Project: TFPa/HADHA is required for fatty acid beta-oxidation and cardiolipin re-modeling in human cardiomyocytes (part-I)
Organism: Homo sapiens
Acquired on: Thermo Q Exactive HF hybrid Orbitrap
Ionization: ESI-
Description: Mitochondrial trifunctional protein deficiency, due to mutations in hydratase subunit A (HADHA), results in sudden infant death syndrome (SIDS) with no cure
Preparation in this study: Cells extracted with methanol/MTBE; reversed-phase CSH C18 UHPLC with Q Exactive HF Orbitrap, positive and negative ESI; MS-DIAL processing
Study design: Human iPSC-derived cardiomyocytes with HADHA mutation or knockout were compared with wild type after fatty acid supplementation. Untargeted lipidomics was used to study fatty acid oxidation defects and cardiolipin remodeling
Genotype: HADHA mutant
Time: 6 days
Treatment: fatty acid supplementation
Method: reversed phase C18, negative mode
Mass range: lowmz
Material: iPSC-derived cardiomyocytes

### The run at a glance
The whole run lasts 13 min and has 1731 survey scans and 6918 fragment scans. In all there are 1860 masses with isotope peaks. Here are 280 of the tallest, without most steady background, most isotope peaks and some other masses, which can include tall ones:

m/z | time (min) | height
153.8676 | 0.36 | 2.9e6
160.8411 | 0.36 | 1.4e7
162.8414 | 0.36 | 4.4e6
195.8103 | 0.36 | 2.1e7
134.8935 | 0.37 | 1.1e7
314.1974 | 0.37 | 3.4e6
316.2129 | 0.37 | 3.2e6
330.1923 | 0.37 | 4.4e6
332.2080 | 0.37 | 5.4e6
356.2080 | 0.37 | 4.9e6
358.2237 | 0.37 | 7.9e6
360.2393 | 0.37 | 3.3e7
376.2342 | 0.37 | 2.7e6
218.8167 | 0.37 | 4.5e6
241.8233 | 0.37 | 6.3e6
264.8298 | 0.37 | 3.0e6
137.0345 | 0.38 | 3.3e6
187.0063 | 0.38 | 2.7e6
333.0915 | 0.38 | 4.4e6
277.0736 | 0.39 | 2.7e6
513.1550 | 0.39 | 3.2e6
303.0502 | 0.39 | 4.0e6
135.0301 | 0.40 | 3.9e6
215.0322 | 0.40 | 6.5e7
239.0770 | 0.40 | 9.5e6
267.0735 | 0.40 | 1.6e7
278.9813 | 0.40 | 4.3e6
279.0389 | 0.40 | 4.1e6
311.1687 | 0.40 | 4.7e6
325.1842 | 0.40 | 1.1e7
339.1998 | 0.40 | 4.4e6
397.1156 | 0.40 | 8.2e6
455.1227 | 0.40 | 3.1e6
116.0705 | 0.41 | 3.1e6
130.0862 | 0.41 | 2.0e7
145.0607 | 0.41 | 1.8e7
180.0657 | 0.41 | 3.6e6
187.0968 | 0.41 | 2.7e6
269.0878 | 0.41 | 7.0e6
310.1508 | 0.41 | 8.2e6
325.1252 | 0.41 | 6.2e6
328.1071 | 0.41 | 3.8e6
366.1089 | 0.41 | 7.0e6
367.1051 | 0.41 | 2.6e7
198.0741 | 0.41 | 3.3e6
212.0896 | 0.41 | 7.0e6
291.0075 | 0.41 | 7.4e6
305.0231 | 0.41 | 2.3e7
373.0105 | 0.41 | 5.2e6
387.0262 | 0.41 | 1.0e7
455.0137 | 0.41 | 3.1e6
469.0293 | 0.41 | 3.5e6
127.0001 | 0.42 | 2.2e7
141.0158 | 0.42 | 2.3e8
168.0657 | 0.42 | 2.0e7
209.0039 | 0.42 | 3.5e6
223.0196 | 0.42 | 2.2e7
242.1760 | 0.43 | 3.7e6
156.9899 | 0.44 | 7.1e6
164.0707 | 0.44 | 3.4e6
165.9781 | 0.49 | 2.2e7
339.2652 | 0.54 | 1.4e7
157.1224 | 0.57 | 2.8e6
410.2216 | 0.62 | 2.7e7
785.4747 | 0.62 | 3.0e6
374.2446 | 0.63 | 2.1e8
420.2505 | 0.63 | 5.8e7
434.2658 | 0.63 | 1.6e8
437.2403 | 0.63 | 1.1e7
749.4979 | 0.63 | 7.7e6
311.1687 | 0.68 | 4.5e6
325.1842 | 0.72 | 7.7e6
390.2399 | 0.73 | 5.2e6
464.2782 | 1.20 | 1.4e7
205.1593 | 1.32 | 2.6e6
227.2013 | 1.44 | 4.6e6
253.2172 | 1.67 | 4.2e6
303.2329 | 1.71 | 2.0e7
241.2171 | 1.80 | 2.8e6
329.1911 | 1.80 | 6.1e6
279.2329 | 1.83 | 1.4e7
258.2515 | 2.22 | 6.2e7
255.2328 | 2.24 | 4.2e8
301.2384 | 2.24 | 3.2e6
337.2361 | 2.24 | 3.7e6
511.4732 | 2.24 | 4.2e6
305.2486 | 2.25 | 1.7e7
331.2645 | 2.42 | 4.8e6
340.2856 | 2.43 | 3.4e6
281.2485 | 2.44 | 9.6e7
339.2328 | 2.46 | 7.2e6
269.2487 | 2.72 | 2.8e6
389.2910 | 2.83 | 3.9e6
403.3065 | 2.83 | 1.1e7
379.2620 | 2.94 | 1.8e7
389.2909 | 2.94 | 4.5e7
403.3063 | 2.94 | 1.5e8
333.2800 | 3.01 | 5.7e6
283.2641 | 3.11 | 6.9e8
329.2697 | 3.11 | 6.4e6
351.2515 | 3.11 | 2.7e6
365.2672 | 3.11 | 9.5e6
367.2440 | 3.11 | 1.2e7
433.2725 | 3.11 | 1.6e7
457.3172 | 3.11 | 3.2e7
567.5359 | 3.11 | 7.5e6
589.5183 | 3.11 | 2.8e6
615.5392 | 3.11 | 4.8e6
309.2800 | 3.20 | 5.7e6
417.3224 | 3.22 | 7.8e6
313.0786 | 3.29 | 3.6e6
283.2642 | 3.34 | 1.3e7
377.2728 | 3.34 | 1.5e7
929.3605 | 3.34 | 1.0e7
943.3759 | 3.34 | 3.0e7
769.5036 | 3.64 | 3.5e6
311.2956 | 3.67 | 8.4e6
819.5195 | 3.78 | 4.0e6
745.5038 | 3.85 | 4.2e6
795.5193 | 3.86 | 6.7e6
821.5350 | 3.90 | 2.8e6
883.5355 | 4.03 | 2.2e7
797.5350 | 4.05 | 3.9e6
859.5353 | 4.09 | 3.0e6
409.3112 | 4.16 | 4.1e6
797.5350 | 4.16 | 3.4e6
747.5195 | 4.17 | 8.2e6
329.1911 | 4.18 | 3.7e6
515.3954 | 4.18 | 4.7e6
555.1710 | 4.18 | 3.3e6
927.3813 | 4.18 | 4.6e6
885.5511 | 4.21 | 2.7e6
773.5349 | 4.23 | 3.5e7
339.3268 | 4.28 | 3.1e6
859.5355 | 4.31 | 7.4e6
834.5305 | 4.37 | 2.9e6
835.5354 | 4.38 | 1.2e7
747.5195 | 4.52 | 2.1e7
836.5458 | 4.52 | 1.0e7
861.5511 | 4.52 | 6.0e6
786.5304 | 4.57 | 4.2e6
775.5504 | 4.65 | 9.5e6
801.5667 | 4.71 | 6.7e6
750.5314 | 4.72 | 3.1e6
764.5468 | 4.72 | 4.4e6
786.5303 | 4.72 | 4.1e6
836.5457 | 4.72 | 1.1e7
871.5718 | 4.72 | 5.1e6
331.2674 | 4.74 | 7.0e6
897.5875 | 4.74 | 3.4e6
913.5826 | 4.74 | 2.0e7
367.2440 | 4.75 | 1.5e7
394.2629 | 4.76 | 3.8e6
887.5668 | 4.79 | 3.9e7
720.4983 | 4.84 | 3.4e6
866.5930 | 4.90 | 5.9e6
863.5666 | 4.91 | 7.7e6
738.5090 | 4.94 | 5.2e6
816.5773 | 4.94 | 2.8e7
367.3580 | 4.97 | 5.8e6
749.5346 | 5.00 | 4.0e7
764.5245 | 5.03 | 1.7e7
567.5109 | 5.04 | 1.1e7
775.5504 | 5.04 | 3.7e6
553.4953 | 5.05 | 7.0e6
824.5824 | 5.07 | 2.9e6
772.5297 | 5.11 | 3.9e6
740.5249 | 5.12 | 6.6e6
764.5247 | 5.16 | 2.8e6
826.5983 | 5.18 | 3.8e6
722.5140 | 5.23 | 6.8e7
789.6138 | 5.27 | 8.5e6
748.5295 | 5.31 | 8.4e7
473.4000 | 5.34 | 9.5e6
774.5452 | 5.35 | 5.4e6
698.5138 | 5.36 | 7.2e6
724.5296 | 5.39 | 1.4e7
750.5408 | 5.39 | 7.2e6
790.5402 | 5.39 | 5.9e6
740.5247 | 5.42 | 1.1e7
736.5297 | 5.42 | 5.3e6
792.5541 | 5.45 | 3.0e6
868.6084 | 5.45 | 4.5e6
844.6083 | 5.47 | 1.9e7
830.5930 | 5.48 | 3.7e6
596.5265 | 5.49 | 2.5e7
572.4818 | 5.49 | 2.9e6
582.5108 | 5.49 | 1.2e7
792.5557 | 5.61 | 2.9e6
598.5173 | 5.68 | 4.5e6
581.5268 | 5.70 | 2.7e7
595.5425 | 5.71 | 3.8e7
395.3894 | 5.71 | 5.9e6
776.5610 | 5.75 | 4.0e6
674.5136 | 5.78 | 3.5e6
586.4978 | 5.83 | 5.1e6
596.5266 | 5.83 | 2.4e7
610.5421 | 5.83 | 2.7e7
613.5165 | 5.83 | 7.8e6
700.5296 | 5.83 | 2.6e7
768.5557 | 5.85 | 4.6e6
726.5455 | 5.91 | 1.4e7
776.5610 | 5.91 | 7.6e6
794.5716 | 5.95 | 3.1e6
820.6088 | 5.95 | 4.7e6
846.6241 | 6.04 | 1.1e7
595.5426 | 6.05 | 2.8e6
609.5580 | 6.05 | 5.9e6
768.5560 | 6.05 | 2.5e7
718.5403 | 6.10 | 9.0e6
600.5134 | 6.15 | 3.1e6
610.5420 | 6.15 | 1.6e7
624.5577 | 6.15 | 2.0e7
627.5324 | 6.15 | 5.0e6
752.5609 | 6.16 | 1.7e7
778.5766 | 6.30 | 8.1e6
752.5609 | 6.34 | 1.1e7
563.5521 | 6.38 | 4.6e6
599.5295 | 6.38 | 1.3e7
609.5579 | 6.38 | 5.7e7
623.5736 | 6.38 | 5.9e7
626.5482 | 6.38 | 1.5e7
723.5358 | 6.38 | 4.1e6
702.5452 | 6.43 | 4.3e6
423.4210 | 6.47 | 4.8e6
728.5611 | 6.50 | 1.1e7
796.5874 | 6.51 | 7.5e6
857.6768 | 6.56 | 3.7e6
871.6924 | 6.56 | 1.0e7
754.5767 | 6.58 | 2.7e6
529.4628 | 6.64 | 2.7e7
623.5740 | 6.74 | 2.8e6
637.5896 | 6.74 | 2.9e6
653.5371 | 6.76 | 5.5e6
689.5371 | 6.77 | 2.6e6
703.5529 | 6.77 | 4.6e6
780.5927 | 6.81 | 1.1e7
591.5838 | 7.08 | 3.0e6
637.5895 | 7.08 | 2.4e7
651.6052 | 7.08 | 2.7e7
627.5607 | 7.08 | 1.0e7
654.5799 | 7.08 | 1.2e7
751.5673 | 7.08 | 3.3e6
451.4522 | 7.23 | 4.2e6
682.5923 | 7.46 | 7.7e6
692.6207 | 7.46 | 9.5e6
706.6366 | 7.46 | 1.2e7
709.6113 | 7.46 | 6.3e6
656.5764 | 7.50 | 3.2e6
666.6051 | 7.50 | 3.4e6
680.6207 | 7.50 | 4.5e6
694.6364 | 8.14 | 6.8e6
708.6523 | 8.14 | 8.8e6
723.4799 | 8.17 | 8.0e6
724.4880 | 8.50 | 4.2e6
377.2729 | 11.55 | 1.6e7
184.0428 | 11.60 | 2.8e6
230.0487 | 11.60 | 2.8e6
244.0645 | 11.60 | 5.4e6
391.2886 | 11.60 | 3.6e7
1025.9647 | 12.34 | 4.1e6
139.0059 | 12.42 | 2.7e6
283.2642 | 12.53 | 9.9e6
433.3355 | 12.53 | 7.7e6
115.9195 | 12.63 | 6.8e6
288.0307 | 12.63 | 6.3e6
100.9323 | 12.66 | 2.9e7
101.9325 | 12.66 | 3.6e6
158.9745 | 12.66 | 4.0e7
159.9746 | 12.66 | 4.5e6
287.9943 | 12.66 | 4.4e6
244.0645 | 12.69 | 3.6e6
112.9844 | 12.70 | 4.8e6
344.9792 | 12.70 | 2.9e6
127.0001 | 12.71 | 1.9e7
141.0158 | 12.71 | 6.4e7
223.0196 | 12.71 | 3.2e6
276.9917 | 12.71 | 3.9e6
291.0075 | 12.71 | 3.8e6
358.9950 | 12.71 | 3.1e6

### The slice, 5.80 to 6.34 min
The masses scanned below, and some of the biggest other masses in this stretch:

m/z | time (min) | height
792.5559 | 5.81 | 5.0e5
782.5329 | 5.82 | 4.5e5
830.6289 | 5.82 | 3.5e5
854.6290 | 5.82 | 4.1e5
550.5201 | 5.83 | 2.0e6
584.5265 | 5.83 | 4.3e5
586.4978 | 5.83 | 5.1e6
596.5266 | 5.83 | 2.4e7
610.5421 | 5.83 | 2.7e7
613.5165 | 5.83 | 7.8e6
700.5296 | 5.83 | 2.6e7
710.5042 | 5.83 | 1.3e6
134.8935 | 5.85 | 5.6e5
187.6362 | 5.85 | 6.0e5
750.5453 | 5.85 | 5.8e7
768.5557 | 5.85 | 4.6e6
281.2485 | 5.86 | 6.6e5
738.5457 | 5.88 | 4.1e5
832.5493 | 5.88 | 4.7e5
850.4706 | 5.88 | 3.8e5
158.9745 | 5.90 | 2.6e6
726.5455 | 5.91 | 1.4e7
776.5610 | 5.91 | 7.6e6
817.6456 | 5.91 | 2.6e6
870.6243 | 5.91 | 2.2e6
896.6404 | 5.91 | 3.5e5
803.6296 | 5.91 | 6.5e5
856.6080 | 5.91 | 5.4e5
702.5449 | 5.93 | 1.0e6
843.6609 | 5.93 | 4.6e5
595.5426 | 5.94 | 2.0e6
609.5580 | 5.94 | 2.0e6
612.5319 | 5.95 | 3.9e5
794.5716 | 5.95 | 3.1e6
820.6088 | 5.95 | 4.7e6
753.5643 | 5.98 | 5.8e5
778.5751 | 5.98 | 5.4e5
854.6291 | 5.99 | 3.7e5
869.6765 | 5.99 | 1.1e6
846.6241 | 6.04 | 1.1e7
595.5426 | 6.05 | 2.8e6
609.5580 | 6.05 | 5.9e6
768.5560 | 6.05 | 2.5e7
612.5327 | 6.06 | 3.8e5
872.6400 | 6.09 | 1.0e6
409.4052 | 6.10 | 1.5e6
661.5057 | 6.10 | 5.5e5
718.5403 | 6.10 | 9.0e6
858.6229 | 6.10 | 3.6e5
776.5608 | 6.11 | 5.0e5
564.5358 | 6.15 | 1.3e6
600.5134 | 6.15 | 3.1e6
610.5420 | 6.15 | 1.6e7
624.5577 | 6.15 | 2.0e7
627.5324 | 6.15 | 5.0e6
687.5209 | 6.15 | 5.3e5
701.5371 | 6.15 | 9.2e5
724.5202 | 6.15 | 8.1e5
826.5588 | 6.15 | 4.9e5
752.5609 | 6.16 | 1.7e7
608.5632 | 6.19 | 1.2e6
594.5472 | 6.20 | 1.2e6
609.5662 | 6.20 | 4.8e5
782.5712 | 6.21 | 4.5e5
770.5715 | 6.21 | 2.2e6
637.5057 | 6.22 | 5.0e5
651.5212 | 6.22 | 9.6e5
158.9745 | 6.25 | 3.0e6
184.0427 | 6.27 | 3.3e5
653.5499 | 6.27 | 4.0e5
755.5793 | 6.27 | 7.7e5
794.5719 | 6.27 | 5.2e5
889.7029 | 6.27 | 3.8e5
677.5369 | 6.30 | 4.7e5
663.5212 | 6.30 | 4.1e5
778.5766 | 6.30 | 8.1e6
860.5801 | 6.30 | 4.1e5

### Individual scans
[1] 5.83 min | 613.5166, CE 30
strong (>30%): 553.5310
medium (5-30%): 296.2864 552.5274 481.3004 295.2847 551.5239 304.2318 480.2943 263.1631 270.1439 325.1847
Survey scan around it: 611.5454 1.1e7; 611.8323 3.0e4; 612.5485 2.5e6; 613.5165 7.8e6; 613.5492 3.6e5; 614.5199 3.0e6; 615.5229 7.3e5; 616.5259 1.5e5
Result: Ranked ion formulas (unconfirmed): C35H69N2O6- 0.12. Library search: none.

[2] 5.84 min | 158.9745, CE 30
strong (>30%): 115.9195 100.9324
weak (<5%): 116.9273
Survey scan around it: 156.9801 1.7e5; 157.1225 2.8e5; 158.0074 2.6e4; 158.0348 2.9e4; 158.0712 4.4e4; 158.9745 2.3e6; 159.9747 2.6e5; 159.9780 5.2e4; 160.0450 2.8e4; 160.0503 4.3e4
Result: Reads as inorganic or metal-containing ion. Confidence 0.80.

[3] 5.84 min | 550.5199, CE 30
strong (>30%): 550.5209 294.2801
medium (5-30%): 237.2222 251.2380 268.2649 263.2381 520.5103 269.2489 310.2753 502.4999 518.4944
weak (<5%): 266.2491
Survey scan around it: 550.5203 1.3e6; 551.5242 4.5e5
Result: C35H69NO3, seen as [M-H]-: Cer 35:1;O2.
Fragment ions: 237.2222 C16H29O-; 251.2380 C17H31O-; 263.2381 C18H31O-; 268.2649 C17H34NO-; 269.2489 C17H33O2-; 294.2801 C19H36NO-; 310.2753 C19H36NO2-; 502.4999 C34H64NO- (CH4O2 lost); 518.4944 C34H64NO2- (CH4O lost); 520.5103 C34H66NO2- (CH2O lost); 550.5209 C35H68NO3- (precursor)

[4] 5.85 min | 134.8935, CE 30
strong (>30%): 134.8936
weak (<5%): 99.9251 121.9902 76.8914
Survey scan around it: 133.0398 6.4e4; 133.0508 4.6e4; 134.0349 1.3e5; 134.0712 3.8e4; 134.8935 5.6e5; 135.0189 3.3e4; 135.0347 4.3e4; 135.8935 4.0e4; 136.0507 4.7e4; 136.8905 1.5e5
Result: Reads as inorganic or metal-containing ion. This scan alone may not settle the call. Confidence 0.78.

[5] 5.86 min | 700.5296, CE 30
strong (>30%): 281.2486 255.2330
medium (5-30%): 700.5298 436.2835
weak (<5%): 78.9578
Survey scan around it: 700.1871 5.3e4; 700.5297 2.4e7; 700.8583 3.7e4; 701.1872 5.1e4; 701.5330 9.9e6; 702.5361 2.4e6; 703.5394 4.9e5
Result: The ion is C39H75NO7P-. Confidence 1.00. Class: Glycerophospholipids.
Fragment ions: 255.2330 C16H31O2-; 281.2486 C18H33O2-; 436.2835 C21H43NO6P-; 700.5298 C39H75NO7P- (precursor)

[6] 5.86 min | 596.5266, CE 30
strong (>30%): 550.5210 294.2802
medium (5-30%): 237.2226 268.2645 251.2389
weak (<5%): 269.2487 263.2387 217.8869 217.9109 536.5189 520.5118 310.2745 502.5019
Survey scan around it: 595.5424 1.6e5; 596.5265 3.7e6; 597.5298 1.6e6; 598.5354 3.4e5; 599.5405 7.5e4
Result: Comes out with scan 3, and the two masses fit one molecule, C35H69NO3, as [M-H]- there and [M+HCOO]- here. That would make the ion C36H70NO5-.
Fragment ions: 237.2226 C16H29O-; 251.2389 C17H31O-; 263.2387 C18H31O-; 268.2645 C17H34NO-; 269.2487 C17H33O2-; 294.2802 C19H36NO-; 550.5210 C35H68NO3- (CH2O2 lost)

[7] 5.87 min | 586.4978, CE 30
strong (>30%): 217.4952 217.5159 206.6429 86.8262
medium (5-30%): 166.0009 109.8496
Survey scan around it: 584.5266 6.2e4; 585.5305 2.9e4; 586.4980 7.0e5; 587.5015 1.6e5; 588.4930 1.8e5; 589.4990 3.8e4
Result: Comes out with scan 3, and the two masses fit one molecule, C35H69NO3, as [M-H]- there and [M+Cl]- here. So this ion is probably C35H69ClNO3-.

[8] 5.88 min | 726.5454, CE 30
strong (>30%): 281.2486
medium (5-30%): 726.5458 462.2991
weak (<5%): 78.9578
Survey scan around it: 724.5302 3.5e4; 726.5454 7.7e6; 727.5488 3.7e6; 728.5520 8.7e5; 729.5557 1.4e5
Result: [M-H]- of PE O-36:3, C41H78NO7P. Confidence 0.98.
Fragment ions: 281.2486 C18H33O2-; 462.2991 C23H45NO6P-; 726.5458 C41H77NO7P- (precursor)

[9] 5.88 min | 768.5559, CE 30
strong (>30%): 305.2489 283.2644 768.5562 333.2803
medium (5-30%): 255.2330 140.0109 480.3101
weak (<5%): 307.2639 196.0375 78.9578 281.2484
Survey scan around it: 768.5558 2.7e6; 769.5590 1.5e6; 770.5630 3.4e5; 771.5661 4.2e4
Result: Level 3: PE 18:0_20:3 | C43H80NO8P | [M-H]-.
Fragment ions: 140.0109 C2H7NO4P-; 255.2330 C16H31O2-; 283.2644 C18H35O2-; 305.2489 C20H33O2-; 307.2639 C20H35O2-; 333.2803 C22H37O2-; 480.3101 C23H47NO7P-; 768.5562 C43H79NO8P- (precursor)

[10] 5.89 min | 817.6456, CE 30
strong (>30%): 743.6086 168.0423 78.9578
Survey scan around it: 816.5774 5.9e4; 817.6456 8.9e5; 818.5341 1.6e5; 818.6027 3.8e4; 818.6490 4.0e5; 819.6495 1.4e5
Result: Likely formula C43H87N2O6P ([M+CH3COO]-, ion C45H90N2O8P-). Confidence 1.00. Class: Sphingolipids.
Fragment ions: 168.0423 C4H11NO4P-; 743.6086 C42H84N2O6P- (C3H6O2 lost)

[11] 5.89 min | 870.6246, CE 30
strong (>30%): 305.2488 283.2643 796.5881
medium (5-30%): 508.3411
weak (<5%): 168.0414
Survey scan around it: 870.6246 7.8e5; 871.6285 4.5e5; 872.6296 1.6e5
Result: The fragments point to phosphatidylcholine: PC 18:0_20:3, C46H86NO8P, [M+CH3COO]-.
Fragment ions: 283.2643 C18H35O2-; 305.2488 C20H33O2-; 508.3411 C25H51NO7P-; 796.5881 C45H83NO8P- (C3H6O2 lost)

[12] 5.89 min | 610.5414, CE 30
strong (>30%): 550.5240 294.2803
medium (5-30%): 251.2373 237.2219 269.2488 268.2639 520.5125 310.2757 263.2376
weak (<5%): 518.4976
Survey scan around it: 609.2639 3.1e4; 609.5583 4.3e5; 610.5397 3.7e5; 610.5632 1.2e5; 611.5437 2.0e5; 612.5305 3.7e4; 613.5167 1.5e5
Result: Elutes with scan 3, and together they fit one molecule, C35H69NO3, as [M-H]- there and [M+CH3COO]- here. [M+CH3COO]- of Cer 35:1;O2, C35H69NO3; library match, given at the level the spectrum supports. Only the total of carbons and double bonds is known.
Fragment ions: 237.2219 C16H29O-; 251.2373 C17H31O-; 263.2376 C18H31O-; 268.2639 C17H34NO-; 269.2488 C17H33O2-; 294.2803 C19H36NO-; 310.2757 C19H36NO2-

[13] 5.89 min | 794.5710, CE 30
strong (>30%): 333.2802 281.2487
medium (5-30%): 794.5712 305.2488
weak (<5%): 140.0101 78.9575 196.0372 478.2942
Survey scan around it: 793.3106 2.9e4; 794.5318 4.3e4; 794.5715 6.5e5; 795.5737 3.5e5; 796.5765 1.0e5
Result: PE 18:1_22:3, C45H82NO8P, [M-H]-; phosphatidylethanolamine by its class-specific fragments.
Fragment ions: 281.2487 C18H33O2-; 305.2488 C20H33O2-; 333.2802 C22H37O2-; 794.5712 C45H81NO8P- (precursor)

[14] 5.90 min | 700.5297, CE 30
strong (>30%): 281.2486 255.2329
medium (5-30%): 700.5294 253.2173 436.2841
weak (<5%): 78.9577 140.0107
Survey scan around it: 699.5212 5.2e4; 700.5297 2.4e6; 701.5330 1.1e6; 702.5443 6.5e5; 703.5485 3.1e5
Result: Likely formula C39H76NO7P ([M-H]-, ion C39H75NO7P-). Confidence 0.99.
Fragment ions: 253.2173 C16H29O2-; 255.2329 C16H31O2-; 281.2486 C18H33O2-; 436.2841 C21H43NO6P-; 700.5294 C39H75NO7P- (precursor)

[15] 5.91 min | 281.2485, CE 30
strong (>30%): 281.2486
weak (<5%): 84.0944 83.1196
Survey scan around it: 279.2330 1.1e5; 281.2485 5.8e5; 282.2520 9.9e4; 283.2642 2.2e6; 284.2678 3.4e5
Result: The ion is C18H33O2-. Possibly formed in the source. Confidence 0.96.

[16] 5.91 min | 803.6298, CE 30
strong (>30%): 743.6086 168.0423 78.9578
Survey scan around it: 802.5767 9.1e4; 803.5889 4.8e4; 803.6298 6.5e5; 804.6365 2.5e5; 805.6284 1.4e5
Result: Elutes with scan 10, and together they fit one molecule, C43H87N2O6P, as [M+CH3COO]- there and [M+HCOO]- here. [M+HCOO]- of SM 38:1;O2, C43H87N2O6P (rule-based lipid annotation).
Fragment ions: 168.0423 C4H11NO4P-; 743.6086 C42H84N2O6P- (C2H4O2 lost)

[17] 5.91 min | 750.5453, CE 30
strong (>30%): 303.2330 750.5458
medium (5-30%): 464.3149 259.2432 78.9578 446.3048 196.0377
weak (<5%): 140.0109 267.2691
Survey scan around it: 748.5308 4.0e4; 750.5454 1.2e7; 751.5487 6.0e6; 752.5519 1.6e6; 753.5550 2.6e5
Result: Likely formula C43H78NO7P ([M-H]-, ion C43H77NO7P-). Confidence 1.00. Class: Glycerophospholipids.
Fragment ions: 140.0109 C2H7NO4P-; 196.0377 C5H11NO5P-; 259.2432 C19H31-; 303.2330 C20H31O2-; 446.3048 C23H45NO5P-; 464.3149 C23H47NO6P-; 750.5458 C43H77NO7P- (precursor)

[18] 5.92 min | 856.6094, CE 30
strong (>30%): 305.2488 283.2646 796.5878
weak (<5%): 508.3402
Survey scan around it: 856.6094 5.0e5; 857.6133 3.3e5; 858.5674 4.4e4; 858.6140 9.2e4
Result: Appears at about the same time as scan 11, and the two masses fit one molecule, C46H86NO8P, as [M+CH3COO]- there and [M+HCOO]- here. PC 18:0_20:3, C46H86NO8P, [M+HCOO]-; phosphatidylcholine by its class-specific fragments.
Fragment ions: 283.2646 C18H35O2-; 305.2488 C20H33O2-; 508.3402 C25H51NO7P-; 796.5878 C45H83NO8P- (C2H4O2 lost)

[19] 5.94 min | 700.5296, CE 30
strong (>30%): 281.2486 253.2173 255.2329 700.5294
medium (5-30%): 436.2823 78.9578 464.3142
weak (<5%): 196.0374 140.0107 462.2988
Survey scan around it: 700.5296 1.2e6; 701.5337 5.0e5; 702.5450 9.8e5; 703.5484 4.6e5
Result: Likely formula C39H76NO7P ([M-H]-, ion C39H75NO7P-). Confidence 0.97. Class: Glycerophospholipids.
Fragment ions: 196.0374 C5H11NO5P-; 253.2173 C16H29O2-; 255.2329 C16H31O2-; 281.2486 C18H33O2-; 436.2823 C21H43NO6P-; 464.3142 C23H47NO6P-; 700.5294 C39H75NO7P- (precursor)

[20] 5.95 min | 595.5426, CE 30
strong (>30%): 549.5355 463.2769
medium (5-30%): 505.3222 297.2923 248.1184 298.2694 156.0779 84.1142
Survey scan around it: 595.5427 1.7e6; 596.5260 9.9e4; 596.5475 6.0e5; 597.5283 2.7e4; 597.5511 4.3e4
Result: The ion is C36H71N2O4-. Confidence 1.00.
Fragment ions: 549.5355 C35H69N2O2- (CH2O2 lost)

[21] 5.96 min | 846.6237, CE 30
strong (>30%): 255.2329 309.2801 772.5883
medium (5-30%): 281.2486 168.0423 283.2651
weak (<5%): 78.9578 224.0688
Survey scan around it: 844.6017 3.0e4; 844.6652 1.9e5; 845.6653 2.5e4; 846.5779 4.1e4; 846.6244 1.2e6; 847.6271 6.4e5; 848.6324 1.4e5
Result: Level 3: PC 16:0_20:1 | C44H86NO8P | [M+CH3COO]-.
Fragment ions: 168.0423 C4H11NO4P-; 255.2329 C16H31O2-; 281.2486 C18H33O2-; 283.2651 C18H35O2-; 309.2801 C20H37O2-

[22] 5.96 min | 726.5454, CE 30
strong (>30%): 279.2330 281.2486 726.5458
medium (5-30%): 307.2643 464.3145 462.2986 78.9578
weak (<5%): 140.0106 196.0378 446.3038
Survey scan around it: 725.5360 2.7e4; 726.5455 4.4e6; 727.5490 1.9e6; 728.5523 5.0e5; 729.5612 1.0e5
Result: Likely formula C41H78NO7P ([M-H]-, ion C41H77NO7P-). Confidence 0.99. Class: Glycerophospholipids.
Fragment ions: 279.2330 C18H31O2-; 281.2486 C18H33O2-; 307.2643 C20H35O2-; 462.2986 C23H45NO6P-; 464.3145 C23H47NO6P-; 726.5458 C41H77NO7P- (precursor)

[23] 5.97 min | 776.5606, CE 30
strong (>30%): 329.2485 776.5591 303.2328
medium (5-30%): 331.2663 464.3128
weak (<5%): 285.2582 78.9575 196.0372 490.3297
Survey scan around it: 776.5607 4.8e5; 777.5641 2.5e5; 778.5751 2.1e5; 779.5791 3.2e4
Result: Likely formula C45H80NO7P ([M-H]-, ion C45H79NO7P-). Confidence 0.98. Class: Glycerophospholipids.
Fragment ions: 285.2582 C21H33-; 303.2328 C20H31O2-; 329.2485 C22H33O2-; 776.5591 C45H79NO7P- (precursor)

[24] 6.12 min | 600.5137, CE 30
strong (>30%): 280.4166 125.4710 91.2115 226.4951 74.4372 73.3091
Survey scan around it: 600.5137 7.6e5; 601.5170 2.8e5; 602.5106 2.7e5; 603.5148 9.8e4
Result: The ion is C36H71ClNO3-. This ion alone may not settle the call. Some main peaks are unassigned, so the spectrum may be mixed.

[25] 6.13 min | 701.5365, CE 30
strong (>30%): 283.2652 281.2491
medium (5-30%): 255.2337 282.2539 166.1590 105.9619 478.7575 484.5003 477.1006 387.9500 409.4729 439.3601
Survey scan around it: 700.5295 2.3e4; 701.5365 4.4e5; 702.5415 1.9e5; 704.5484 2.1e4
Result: Best ion formula, uncertain: C43H73O7-. This scan alone may not settle the call.

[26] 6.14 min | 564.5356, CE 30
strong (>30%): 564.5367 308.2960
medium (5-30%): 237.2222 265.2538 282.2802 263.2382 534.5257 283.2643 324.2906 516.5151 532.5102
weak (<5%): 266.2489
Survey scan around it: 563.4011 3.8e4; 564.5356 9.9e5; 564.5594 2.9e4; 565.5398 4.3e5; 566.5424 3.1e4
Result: Comes out with scan 24, and the two masses fit one molecule, C36H71NO3, as [M+Cl]- there and [M-H]- here. C36H71NO3, seen as [M-H]-: Cer 36:1;O2. Compound class: ceramide.
Fragment ions: 237.2222 C16H29O-; 263.2382 C18H31O-; 265.2538 C18H33O-; 282.2802 C18H36NO-; 283.2643 C18H35O2-; 308.2960 C20H38NO-; 324.2906 C20H38NO2-; 532.5102 C35H66NO2- (CH4O lost); 534.5257 C35H68NO2- (CH2O lost); 564.5367 C36H70NO3- (precursor)

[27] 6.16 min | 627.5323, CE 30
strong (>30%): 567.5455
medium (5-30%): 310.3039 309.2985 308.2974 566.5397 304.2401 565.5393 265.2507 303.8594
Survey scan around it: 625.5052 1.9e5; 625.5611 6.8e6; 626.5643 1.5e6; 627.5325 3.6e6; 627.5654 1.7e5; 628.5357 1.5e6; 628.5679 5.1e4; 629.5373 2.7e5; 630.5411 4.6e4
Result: Appears at about the same time as scan 26, and the two masses fit one molecule, C36H71NO3, as [M-H]- there and [M+NO3]- here. Going by this scan only: Reads as inorganic or metal-containing ion. Confidence 0.80.

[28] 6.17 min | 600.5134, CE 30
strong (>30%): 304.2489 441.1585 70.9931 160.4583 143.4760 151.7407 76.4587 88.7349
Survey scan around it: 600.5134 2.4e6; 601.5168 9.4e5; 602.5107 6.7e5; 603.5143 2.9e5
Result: Comes out with scan 26, and together they fit one molecule, C36H71NO3, as [M-H]- there and [M+Cl]- here. So this ion is probably C36H71ClNO3-.

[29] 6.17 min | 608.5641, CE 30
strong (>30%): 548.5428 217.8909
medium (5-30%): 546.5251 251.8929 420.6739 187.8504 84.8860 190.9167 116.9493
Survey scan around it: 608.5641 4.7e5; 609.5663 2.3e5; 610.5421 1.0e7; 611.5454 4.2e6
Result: Best ion formula, uncertain: C38H74NO4-. This scan alone may not settle the call.

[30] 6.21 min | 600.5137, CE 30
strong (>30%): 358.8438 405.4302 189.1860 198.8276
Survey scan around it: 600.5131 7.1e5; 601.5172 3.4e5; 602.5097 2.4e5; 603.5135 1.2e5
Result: Appears at about the same time as scan 26, and the two masses fit one molecule, C36H71NO3, as [M-H]- there and [M+Cl]- here. The ion is then C36H71ClNO3-.

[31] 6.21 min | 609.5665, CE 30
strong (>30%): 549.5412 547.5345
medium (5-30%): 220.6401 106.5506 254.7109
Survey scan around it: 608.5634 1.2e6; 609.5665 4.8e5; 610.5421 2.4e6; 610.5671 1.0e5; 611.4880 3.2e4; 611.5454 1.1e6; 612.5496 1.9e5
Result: The ion is C38H74NO4-. What was isolated is the M+1 isotope of that ion.

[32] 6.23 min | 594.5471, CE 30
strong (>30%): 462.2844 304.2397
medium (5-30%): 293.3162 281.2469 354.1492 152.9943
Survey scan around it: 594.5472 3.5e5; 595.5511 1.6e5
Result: Best ion formula, uncertain: C37H72NO4-. This scan alone may not settle the call. Some main peaks are unassigned, so the spectrum may be mixed.

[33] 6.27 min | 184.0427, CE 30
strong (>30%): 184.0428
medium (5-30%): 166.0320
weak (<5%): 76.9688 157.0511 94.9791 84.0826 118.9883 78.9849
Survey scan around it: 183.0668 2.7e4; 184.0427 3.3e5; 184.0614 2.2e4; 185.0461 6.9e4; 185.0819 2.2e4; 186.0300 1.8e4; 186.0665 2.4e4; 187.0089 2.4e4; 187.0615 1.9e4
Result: Losses from the precursor: H2O to 166.0320. No confident formula. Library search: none.

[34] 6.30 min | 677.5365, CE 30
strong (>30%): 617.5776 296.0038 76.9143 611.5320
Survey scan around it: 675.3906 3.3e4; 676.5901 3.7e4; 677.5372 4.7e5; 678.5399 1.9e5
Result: Reads as inorganic or metal-containing ion. Confidence 0.65.

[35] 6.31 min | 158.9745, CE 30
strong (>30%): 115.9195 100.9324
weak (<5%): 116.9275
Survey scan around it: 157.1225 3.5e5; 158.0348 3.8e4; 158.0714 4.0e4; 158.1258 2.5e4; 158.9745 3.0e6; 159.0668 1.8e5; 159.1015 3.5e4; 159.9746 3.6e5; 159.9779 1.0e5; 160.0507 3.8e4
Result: Reads as inorganic or metal-containing ion. Confidence 0.80.

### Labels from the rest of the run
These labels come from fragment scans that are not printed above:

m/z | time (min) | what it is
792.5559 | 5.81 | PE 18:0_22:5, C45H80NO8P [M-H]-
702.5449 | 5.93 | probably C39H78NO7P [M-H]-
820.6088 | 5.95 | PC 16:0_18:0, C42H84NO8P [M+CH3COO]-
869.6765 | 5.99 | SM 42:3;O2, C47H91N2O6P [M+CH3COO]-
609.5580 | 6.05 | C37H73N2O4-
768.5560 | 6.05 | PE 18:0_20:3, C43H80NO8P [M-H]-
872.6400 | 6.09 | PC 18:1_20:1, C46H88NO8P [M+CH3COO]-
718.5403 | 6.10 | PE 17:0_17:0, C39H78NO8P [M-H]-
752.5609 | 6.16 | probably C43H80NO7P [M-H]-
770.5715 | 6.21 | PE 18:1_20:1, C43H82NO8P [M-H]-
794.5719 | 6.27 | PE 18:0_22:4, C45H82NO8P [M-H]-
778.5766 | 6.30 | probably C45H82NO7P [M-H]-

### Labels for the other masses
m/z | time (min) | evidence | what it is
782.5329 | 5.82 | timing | probably [M-H+CH3COONa]- of the molecule that gives 700.5296 (C39H76NO7P)
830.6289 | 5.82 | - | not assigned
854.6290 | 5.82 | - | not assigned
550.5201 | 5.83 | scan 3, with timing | probably [M-H]- of the molecule that gives 610.5421 (putatively Cer 35:1;O2)
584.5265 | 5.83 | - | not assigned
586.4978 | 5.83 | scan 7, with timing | probably [M+Cl]- of the molecule that gives 610.5421 (putatively Cer 35:1;O2)
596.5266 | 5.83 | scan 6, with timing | probably [M+HCOO]- of the molecule that gives 610.5421 (putatively Cer 35:1;O2)
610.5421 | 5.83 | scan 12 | putatively Cer 35:1;O2, C35H69NO3 [M+CH3COO]-
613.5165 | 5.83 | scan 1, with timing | probably [M+NO3]- of the molecule that gives 610.5421 (putatively Cer 35:1;O2)
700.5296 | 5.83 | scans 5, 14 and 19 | probably C39H76NO7P [M-H]-
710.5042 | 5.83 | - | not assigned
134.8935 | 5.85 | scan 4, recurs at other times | probably an inorganic or metal-containing ion (perhaps background, or a peak's tail)
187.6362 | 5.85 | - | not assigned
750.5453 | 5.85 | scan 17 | probably C43H78NO7P [M-H]-
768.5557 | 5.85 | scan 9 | PE 18:0_20:3, C43H80NO8P [M-H]-
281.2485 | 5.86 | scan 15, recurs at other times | probably C18H33O2- (perhaps background, or a peak's tail)
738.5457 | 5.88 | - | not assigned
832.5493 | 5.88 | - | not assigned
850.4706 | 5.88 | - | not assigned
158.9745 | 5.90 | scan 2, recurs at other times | probably an inorganic or metal-containing ion (perhaps background, or a peak's tail)
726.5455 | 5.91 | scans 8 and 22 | PE O-36:3, C41H78NO7P [M-H]-
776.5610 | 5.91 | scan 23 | probably C45H80NO7P [M-H]-
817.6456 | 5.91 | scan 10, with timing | probably [M+CH3COO]- of the molecule that gives 803.6296 (SM 38:1;O2)
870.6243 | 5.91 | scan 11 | PC 18:0_20:3, C46H86NO8P [M+CH3COO]-
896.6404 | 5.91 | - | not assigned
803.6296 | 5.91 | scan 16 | SM 38:1;O2, C43H87N2O6P [M+HCOO]-
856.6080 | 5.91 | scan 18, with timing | probably [M+HCOO]- of the molecule that gives 870.6243 (PC 18:0_20:3)
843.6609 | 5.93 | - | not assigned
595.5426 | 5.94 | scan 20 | C36H71N2O4-, which with 609.5580 and 612.5319 fits [M+HCOO]- of C35H70N2O2
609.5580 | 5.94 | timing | probably [M+CH3COO]- of the molecule that gives 595.5426 (C35H70N2O2)
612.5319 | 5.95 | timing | probably [M+NO3]- of the molecule that gives 595.5426 (C35H70N2O2)
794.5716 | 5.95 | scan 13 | PE 18:1_22:3, C45H82NO8P [M-H]-
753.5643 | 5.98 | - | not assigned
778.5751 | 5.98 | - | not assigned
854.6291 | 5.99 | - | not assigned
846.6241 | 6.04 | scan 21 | PC 16:0_20:1, C44H86NO8P [M+CH3COO]-
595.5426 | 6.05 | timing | probably [M+HCOO]- of the molecule that gives 609.5580 (C35H70N2O2)
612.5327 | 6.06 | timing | probably [M+NO3]- of the molecule that gives 609.5580 (C35H70N2O2)
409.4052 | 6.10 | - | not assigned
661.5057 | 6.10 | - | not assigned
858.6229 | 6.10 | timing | probably [M+HCOO]- of the molecule that gives 872.6400 (PC 18:1_20:1)
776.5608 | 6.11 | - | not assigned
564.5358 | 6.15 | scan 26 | putatively Cer 36:1;O2, C36H71NO3 [M-H]-
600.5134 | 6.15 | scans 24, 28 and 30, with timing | probably [M+Cl]- of the molecule that gives 564.5358 (putatively Cer 36:1;O2)
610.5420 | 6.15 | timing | probably [M+HCOO]- of the molecule that gives 564.5358 (putatively Cer 36:1;O2)
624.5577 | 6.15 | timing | probably [M+CH3COO]- of the molecule that gives 564.5358 (putatively Cer 36:1;O2)
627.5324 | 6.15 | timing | probably [M+NO3]- of the molecule that gives 564.5358 (putatively Cer 36:1;O2)
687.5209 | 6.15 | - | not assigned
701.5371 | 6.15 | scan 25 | tentatively C43H73O7-
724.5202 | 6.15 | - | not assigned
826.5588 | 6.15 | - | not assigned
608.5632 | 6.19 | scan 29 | tentatively C38H74NO4-
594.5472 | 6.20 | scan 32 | tentatively C37H72NO4- (the spectrum may be mixed)
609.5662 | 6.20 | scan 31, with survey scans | probably an isotope peak of 608.5632
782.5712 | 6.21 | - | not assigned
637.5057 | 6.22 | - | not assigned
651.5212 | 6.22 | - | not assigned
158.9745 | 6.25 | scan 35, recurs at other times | probably an inorganic or metal-containing ion (perhaps background, or a peak's tail)
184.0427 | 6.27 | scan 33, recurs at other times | not assigned (perhaps background, or a peak's tail)
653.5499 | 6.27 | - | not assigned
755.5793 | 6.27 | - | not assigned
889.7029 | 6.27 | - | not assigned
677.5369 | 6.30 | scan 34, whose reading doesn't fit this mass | not assigned
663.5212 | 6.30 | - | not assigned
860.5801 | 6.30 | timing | probably [M-H+CH3COONa]- of the molecule that gives 778.5766 (C45H82NO7P)

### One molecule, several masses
- At 5.83 min, 5 masses probably come from one molecule, putatively Cer 35:1;O2 (C35H69NO3): 610.5421 [M+CH3COO]-, 550.5201 [M-H]-, 596.5266 [M+HCOO]-, 586.4978 [M+Cl]- and 613.5165 [M+NO3]-.
- At 5.83 min, 2 masses probably come from one molecule, C39H76NO7P: 700.5296 [M-H]- and 782.5329 [M-H+CH3COONa]-.
- At 5.91 min, 2 masses probably come from one molecule, PC 18:0_20:3 (C46H86NO8P): 870.6243 [M+CH3COO]- and 856.6080 [M+HCOO]-.
- At 5.91 min, 2 masses probably come from one molecule, SM 38:1;O2 (C43H87N2O6P): 803.6296 [M+HCOO]- and 817.6456 [M+CH3COO]-.
- At 5.94 min, 3 masses probably come from one molecule, C35H70N2O2: 595.5426 [M+HCOO]-, 609.5580 [M+CH3COO]- and 612.5319 [M+NO3]-.
- At 6.05 min, 3 masses probably come from one molecule, C35H70N2O2: 609.5580 [M+CH3COO]-, 595.5426 [M+HCOO]- and 612.5327 [M+NO3]-.
- At 6.09 min, 2 masses probably come from one molecule, PC 18:1_20:1 (C46H88NO8P): 872.6400 [M+CH3COO]- and 858.6229 [M+HCOO]-.
- At 6.15 min, 5 masses probably come from one molecule, putatively Cer 36:1;O2 (C36H71NO3): 564.5358 [M-H]-, 610.5420 [M+HCOO]-, 624.5577 [M+CH3COO]-, 600.5134 [M+Cl]- and 627.5324 [M+NO3]-.
- At 6.30 min, 2 masses probably come from one molecule, C45H82NO7P: 778.5766 [M-H]- and 860.5801 [M-H+CH3COONa]-.